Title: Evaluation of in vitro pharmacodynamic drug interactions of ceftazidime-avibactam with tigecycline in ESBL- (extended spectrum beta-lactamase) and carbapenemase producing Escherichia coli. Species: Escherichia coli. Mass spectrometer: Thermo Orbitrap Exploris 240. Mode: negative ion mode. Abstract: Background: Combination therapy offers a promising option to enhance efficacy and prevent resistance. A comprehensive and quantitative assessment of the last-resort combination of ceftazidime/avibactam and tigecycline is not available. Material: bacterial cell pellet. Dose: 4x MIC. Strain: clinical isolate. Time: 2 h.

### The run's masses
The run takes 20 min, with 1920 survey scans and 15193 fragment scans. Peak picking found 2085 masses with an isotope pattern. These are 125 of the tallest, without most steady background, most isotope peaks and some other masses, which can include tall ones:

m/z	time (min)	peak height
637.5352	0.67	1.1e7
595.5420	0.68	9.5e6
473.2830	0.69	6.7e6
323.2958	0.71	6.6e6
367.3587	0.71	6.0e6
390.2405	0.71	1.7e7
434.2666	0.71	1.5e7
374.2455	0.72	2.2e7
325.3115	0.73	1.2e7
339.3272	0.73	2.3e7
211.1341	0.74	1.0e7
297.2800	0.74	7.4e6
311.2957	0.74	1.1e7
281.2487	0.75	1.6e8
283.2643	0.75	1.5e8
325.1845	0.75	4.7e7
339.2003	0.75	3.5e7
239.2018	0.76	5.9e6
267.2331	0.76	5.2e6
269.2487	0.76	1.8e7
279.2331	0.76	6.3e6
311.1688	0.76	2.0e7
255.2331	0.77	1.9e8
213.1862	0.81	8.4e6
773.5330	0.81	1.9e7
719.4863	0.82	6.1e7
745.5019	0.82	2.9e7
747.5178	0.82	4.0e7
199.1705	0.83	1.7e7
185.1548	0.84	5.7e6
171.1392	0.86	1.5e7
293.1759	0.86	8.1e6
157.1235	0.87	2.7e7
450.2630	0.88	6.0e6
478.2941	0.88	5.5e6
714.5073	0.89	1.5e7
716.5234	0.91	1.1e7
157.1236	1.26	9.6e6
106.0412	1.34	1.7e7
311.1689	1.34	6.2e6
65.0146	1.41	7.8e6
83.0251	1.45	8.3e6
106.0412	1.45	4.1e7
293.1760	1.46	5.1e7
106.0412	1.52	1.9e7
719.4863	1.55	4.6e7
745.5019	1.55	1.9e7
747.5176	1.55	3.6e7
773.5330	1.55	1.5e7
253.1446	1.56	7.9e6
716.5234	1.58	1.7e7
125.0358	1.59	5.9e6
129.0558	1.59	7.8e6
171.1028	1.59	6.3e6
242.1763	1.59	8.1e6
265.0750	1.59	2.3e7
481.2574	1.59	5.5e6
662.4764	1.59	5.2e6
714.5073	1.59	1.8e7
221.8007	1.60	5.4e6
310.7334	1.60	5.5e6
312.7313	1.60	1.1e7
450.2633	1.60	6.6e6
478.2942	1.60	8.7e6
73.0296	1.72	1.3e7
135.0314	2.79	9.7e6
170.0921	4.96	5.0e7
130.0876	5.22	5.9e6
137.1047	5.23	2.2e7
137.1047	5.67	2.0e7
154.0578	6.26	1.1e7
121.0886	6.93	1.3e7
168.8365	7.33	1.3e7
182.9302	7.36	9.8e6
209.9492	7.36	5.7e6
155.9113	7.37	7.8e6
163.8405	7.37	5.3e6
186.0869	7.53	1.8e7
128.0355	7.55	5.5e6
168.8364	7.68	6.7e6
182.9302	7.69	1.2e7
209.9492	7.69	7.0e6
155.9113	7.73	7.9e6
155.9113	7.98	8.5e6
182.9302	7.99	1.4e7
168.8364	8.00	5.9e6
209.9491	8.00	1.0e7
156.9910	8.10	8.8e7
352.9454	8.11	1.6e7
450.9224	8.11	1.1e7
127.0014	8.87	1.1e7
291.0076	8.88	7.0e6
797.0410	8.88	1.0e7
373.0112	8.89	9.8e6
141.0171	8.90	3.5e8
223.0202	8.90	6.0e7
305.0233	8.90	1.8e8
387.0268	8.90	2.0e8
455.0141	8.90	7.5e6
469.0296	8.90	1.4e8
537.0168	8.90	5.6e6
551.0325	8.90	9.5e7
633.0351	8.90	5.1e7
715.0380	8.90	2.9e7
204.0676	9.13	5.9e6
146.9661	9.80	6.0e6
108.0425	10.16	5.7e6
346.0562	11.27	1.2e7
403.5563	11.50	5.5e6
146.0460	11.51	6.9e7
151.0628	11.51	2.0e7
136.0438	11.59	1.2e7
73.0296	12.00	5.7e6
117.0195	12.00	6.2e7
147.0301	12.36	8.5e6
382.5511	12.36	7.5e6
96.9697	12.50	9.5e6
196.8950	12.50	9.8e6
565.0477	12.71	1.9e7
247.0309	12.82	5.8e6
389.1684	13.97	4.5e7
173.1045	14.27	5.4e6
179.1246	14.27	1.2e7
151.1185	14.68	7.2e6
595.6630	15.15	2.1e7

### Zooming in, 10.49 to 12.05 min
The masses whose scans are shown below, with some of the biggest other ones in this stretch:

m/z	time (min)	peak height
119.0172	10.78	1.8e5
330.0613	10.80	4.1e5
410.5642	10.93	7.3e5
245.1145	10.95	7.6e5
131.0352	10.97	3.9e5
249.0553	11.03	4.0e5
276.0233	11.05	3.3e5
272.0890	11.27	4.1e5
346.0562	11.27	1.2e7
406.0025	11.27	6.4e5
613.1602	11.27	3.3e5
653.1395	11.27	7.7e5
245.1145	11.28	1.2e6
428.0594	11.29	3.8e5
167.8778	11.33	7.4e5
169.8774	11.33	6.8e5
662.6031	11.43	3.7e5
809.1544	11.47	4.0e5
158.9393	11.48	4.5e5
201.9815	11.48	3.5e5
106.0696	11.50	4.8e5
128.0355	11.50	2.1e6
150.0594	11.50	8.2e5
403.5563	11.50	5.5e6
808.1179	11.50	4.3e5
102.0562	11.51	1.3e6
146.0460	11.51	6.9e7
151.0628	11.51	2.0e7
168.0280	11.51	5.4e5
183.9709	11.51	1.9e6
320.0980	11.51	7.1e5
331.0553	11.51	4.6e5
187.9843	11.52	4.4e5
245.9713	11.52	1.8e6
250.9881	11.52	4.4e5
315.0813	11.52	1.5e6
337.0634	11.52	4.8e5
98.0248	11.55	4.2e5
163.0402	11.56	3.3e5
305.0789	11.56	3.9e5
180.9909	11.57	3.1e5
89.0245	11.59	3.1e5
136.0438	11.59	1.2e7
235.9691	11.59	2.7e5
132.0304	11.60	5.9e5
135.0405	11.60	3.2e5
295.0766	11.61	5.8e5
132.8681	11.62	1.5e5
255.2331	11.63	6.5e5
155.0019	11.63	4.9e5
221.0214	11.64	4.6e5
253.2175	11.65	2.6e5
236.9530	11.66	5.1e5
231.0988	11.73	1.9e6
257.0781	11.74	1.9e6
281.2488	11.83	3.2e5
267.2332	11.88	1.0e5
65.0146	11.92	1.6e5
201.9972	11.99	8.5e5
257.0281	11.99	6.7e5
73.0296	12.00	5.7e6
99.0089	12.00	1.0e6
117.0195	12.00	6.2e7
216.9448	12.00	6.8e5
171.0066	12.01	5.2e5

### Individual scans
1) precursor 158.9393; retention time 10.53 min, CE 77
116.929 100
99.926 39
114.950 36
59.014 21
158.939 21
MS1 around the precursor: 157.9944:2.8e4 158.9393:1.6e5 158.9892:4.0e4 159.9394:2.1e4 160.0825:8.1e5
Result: Reads as inorganic or metal-containing ion. (p = 0.80)

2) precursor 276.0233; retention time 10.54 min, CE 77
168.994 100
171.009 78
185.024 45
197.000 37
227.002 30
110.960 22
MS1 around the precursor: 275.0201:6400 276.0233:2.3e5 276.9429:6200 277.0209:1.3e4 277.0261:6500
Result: Likely copper adduct ion: CuC9H15N3OS-. (p = 0.57)

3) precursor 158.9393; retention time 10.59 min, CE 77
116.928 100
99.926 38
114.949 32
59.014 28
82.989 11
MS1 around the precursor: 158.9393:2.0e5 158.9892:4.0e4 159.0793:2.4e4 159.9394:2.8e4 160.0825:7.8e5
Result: Reads as inorganic or metal-containing ion. (p = 0.80)

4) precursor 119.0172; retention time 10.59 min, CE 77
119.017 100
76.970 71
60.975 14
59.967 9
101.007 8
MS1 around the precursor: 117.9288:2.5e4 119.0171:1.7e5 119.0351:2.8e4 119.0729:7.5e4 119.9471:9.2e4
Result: Precursor loses H2O to 101.007, C3H6 to 76.970. Best ion formula, uncertain: C4H7O2S-. (p = 0.51) Likely class: Sulfonyls.

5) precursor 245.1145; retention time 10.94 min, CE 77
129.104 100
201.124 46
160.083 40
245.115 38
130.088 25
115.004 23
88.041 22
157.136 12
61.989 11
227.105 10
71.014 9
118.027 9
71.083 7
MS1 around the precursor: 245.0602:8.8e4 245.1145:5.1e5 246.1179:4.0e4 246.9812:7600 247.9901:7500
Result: Ion formula C10H17N2O5-; adduct and structure open. (p = 1.00)

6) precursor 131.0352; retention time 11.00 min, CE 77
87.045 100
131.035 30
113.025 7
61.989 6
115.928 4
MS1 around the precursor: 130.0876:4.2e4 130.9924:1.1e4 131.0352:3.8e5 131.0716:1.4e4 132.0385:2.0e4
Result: Ion C5H7O4-, likely [M-H]- of C5H8O4; structure open. (p = 0.99).
Chance of each structure for C5H8O4 [M-H]-: 40% Glutaric acid, O=C(O)CCCC(=O)O; 15% Methylsuccinic acid, CC(CC(=O)O)C(=O)O; 45% other

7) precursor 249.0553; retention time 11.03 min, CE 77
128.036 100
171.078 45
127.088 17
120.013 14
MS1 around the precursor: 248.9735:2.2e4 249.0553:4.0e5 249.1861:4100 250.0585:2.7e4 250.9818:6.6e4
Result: [M-H]- of C8H14N2O5S: gamma-Glutamylcysteine, NC(CCC(=O)NC(CS)C(=O)O)C(=O)O. (p = 0.92).
Chance of each structure for C8H14N2O5S [M-H]-: 92% gamma-Glutamylcysteine, NC(CCC(=O)NC(CS)C(=O)O)C(=O)O; 8% other

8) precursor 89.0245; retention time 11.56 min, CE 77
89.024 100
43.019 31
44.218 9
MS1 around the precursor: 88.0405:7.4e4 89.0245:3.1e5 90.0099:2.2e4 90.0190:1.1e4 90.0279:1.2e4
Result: Precursor loses CH2O2 to 43.019. Ion formula C3H5O3-; adduct and structure open. This scan alone may not settle the call. (p = 0.98)

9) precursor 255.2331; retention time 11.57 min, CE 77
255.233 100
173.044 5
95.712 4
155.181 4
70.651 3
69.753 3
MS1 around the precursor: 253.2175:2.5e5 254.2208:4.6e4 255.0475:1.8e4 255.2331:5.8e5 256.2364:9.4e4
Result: Ion formula C16H31O2-; adduct and structure open. This scan alone may not settle the call.

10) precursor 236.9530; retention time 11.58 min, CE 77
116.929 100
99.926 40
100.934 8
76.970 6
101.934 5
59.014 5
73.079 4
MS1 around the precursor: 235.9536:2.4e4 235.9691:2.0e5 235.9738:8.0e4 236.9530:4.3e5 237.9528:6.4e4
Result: Reads as inorganic or metal-containing ion. This scan alone may not settle the call. (p = 0.78)

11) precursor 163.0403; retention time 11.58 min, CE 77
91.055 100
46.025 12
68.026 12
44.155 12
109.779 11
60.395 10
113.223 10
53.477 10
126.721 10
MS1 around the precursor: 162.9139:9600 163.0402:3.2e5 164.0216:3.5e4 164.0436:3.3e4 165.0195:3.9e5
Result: Ion C9H7O3-, likely [M-H]- of C9H8O3; structure open. (p = 0.97).
Chance of each structure for C9H8O3 [M-H]-: 36% Phenylpyruvic acid, O=C(O)C(=O)Cc1ccccc1; 6% 4-oxatricyclo[5.2.1.02,6]dec-1-ene-3,5-dione, O=C1OC(=O)C2C1=C1CCC2C1; 58% other

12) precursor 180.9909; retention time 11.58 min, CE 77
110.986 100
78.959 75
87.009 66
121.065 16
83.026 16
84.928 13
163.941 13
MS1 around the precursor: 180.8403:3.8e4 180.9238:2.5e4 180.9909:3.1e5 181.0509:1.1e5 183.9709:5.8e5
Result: Ion C4H6O6P-, likely [M-H]- of C4H7O6P; structure open. (p = 0.85).
Chance of each structure for C4H7O6P [M-H]-: 47% 2-[hydroxy(methoxy)phosphoryl]oxyprop-2-enoic acid, C=C(OP(=O)(O)OC)C(=O)O; 3% COP(=O)(O)OC(=O)C(C)=O (in silico); 50% other

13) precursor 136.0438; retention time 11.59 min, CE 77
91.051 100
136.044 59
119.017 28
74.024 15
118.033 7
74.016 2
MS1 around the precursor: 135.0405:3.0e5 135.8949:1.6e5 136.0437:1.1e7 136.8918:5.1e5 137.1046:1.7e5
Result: Precursor loses NH3 to 119.017. Best ion formula, uncertain: C4H10NO2S-.

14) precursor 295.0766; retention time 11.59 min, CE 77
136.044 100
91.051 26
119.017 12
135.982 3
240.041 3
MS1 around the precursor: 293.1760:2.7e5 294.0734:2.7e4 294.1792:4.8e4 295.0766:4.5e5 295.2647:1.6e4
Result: Ranked ion formulas (unconfirmed): C13H15N2O4S-, score 0.15. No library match.

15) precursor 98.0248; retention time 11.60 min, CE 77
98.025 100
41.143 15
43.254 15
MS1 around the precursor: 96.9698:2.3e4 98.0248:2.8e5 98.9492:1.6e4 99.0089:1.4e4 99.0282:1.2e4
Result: Ion formula C4H4NO2-; adduct and structure open. This scan alone may not settle the call.

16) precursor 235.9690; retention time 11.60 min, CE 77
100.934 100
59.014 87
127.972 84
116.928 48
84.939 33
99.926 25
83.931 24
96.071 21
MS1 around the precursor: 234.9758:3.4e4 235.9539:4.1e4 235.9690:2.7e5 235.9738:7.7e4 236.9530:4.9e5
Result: Reads as inorganic or metal-containing ion. (p = 0.80)

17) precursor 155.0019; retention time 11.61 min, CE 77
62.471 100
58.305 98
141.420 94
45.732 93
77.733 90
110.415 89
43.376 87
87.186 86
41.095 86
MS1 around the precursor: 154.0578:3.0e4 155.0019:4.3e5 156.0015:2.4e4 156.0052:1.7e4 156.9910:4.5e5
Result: Best ion formula, uncertain: C3H7O5S-. This scan alone may not settle the call. Some main peaks are unassigned, so the spectrum may be mixed.

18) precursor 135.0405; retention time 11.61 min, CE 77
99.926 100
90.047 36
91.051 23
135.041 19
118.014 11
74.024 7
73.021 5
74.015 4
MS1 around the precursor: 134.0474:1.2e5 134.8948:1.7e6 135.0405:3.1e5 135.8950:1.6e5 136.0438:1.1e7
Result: No confident formula. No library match. The spectrum may be mixed.

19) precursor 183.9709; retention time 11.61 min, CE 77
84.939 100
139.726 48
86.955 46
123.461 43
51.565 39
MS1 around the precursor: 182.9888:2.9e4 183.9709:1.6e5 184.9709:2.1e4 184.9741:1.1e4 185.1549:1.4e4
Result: Reads as inorganic or metal-containing ion. This scan alone may not settle the call. (p = 0.78)

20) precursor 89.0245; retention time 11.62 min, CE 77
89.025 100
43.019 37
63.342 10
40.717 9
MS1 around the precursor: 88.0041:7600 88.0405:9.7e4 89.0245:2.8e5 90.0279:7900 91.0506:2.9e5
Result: Precursor loses CH2O2 to 43.019. Ion formula C3H5O3-; adduct and structure open. This scan alone may not settle the call. (p = 0.98)

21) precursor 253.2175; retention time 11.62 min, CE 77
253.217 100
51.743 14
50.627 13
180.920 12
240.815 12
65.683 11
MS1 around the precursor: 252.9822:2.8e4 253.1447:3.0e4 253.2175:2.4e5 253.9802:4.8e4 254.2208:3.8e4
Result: Best ion formula, uncertain: C16H29O2-. This scan alone may not settle the call.

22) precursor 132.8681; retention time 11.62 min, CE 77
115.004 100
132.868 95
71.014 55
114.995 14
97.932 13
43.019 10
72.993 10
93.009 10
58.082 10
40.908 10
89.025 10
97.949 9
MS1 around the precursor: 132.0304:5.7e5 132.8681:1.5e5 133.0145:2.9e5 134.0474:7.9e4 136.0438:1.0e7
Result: No confident formula. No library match. The spectrum may be mixed.

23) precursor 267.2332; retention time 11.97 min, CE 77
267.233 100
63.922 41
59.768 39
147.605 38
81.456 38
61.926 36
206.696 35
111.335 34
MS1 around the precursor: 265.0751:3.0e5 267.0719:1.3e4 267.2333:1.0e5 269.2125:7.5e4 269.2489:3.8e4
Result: Best ion formula, uncertain: C17H31O2-. This scan alone may not settle the call. Some main peaks are unassigned, so the spectrum may be mixed.

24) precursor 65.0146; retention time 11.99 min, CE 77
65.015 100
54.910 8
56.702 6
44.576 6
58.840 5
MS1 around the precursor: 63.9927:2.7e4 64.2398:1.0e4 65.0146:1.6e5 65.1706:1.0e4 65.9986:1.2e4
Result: Ion formula C3HN2-; adduct and structure open. This scan alone may not settle the call.

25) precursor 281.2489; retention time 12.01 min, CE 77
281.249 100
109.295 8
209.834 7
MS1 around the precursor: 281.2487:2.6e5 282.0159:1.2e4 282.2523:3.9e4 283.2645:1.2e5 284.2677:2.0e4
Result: Ion formula C18H33O2-; adduct and structure open. This scan alone may not settle the call.

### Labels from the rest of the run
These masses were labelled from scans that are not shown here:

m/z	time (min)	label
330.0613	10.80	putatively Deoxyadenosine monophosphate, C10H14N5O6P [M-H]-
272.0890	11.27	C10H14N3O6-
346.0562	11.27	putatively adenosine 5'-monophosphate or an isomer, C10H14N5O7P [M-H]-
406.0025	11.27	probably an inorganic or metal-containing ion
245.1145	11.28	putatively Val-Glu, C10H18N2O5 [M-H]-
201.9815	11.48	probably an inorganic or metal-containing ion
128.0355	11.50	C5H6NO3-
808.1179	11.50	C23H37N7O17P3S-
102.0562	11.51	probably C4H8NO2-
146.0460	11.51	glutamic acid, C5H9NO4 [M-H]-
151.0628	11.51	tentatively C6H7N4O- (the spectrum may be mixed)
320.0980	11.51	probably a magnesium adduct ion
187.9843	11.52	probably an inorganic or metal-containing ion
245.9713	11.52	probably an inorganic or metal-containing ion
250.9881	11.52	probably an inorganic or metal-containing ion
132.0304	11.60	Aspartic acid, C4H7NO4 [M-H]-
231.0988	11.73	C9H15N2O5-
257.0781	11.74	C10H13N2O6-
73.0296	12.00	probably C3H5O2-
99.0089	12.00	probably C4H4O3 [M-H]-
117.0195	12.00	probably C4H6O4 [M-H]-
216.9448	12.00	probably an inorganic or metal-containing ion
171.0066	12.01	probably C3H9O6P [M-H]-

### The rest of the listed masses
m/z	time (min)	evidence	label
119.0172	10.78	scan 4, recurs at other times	tentatively C4H7O2S- (perhaps background, or a peak's tail)
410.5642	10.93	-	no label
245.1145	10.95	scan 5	C10H17N2O5-
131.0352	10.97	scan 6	probably C5H8O4 [M-H]-
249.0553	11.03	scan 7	gamma-Glutamylcysteine, C8H14N2O5S [M-H]-
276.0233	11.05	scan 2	probably a copper adduct ion
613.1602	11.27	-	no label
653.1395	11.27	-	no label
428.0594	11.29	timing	probably [M-H+CH3COONa]- of the molecule that gives 346.0562 (putatively adenosine 5'-monophosphate or an isomer)
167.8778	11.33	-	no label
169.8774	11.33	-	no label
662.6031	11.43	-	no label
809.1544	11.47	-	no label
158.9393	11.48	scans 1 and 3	probably an inorganic or metal-containing ion
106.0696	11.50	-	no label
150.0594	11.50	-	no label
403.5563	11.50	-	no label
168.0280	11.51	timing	probably [M+Na-2H]- of the molecule that gives 146.0460 (glutamic acid)
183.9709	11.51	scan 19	probably an inorganic or metal-containing ion
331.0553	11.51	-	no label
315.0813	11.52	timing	probably [2M+Na-2H]- of the molecule that gives 146.0460 (glutamic acid)
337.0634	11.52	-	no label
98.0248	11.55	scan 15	probably C4H4NO2-
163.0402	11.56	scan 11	probably C9H8O3 [M-H]-
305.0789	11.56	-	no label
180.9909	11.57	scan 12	probably C4H7O6P [M-H]-
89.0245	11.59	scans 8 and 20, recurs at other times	probably C3H5O3- (perhaps background, or a peak's tail)
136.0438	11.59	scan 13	tentatively C4H10NO2S-
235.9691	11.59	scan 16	probably an inorganic or metal-containing ion
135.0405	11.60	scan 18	no label
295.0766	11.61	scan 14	no label
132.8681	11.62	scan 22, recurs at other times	no label (perhaps background, or a peak's tail)
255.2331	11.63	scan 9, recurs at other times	probably C16H31O2- (perhaps background, or a peak's tail)
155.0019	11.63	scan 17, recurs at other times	tentatively C3H7O5S- (the spectrum may be mixed) (perhaps background, or a peak's tail)
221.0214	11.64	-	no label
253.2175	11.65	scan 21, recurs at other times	tentatively C16H29O2- (perhaps background, or a peak's tail)
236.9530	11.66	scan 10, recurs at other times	probably an inorganic or metal-containing ion (perhaps background, or a peak's tail)
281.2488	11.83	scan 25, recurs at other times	probably C18H33O2- (perhaps background, or a peak's tail)
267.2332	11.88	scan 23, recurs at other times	tentatively C17H31O2- (the spectrum may be mixed) (perhaps background, or a peak's tail)
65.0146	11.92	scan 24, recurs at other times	probably C3HN2- (perhaps background, or a peak's tail)
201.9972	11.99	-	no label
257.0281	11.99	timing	probably [2M+Na-2H]- of the molecule that gives 117.0195 (C4H6O4)

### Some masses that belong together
- At 11.27 min, 2 masses probably come from one molecule, putatively adenosine 5'-monophosphate or an isomer (C10H14N5O7P): 346.0562 [M-H]- and 428.0594 [M-H+CH3COONa]-.
- At 11.51 min, 3 masses probably come from one molecule, glutamic acid (C5H9NO4): 146.0460 [M-H]-, 168.0280 [M+Na-2H]- and 315.0813 [2M+Na-2H]-.
- At 12.00 min, 2 masses probably come from one molecule, C4H6O4: 117.0195 [M-H]- and 257.0281 [2M+Na-2H]-.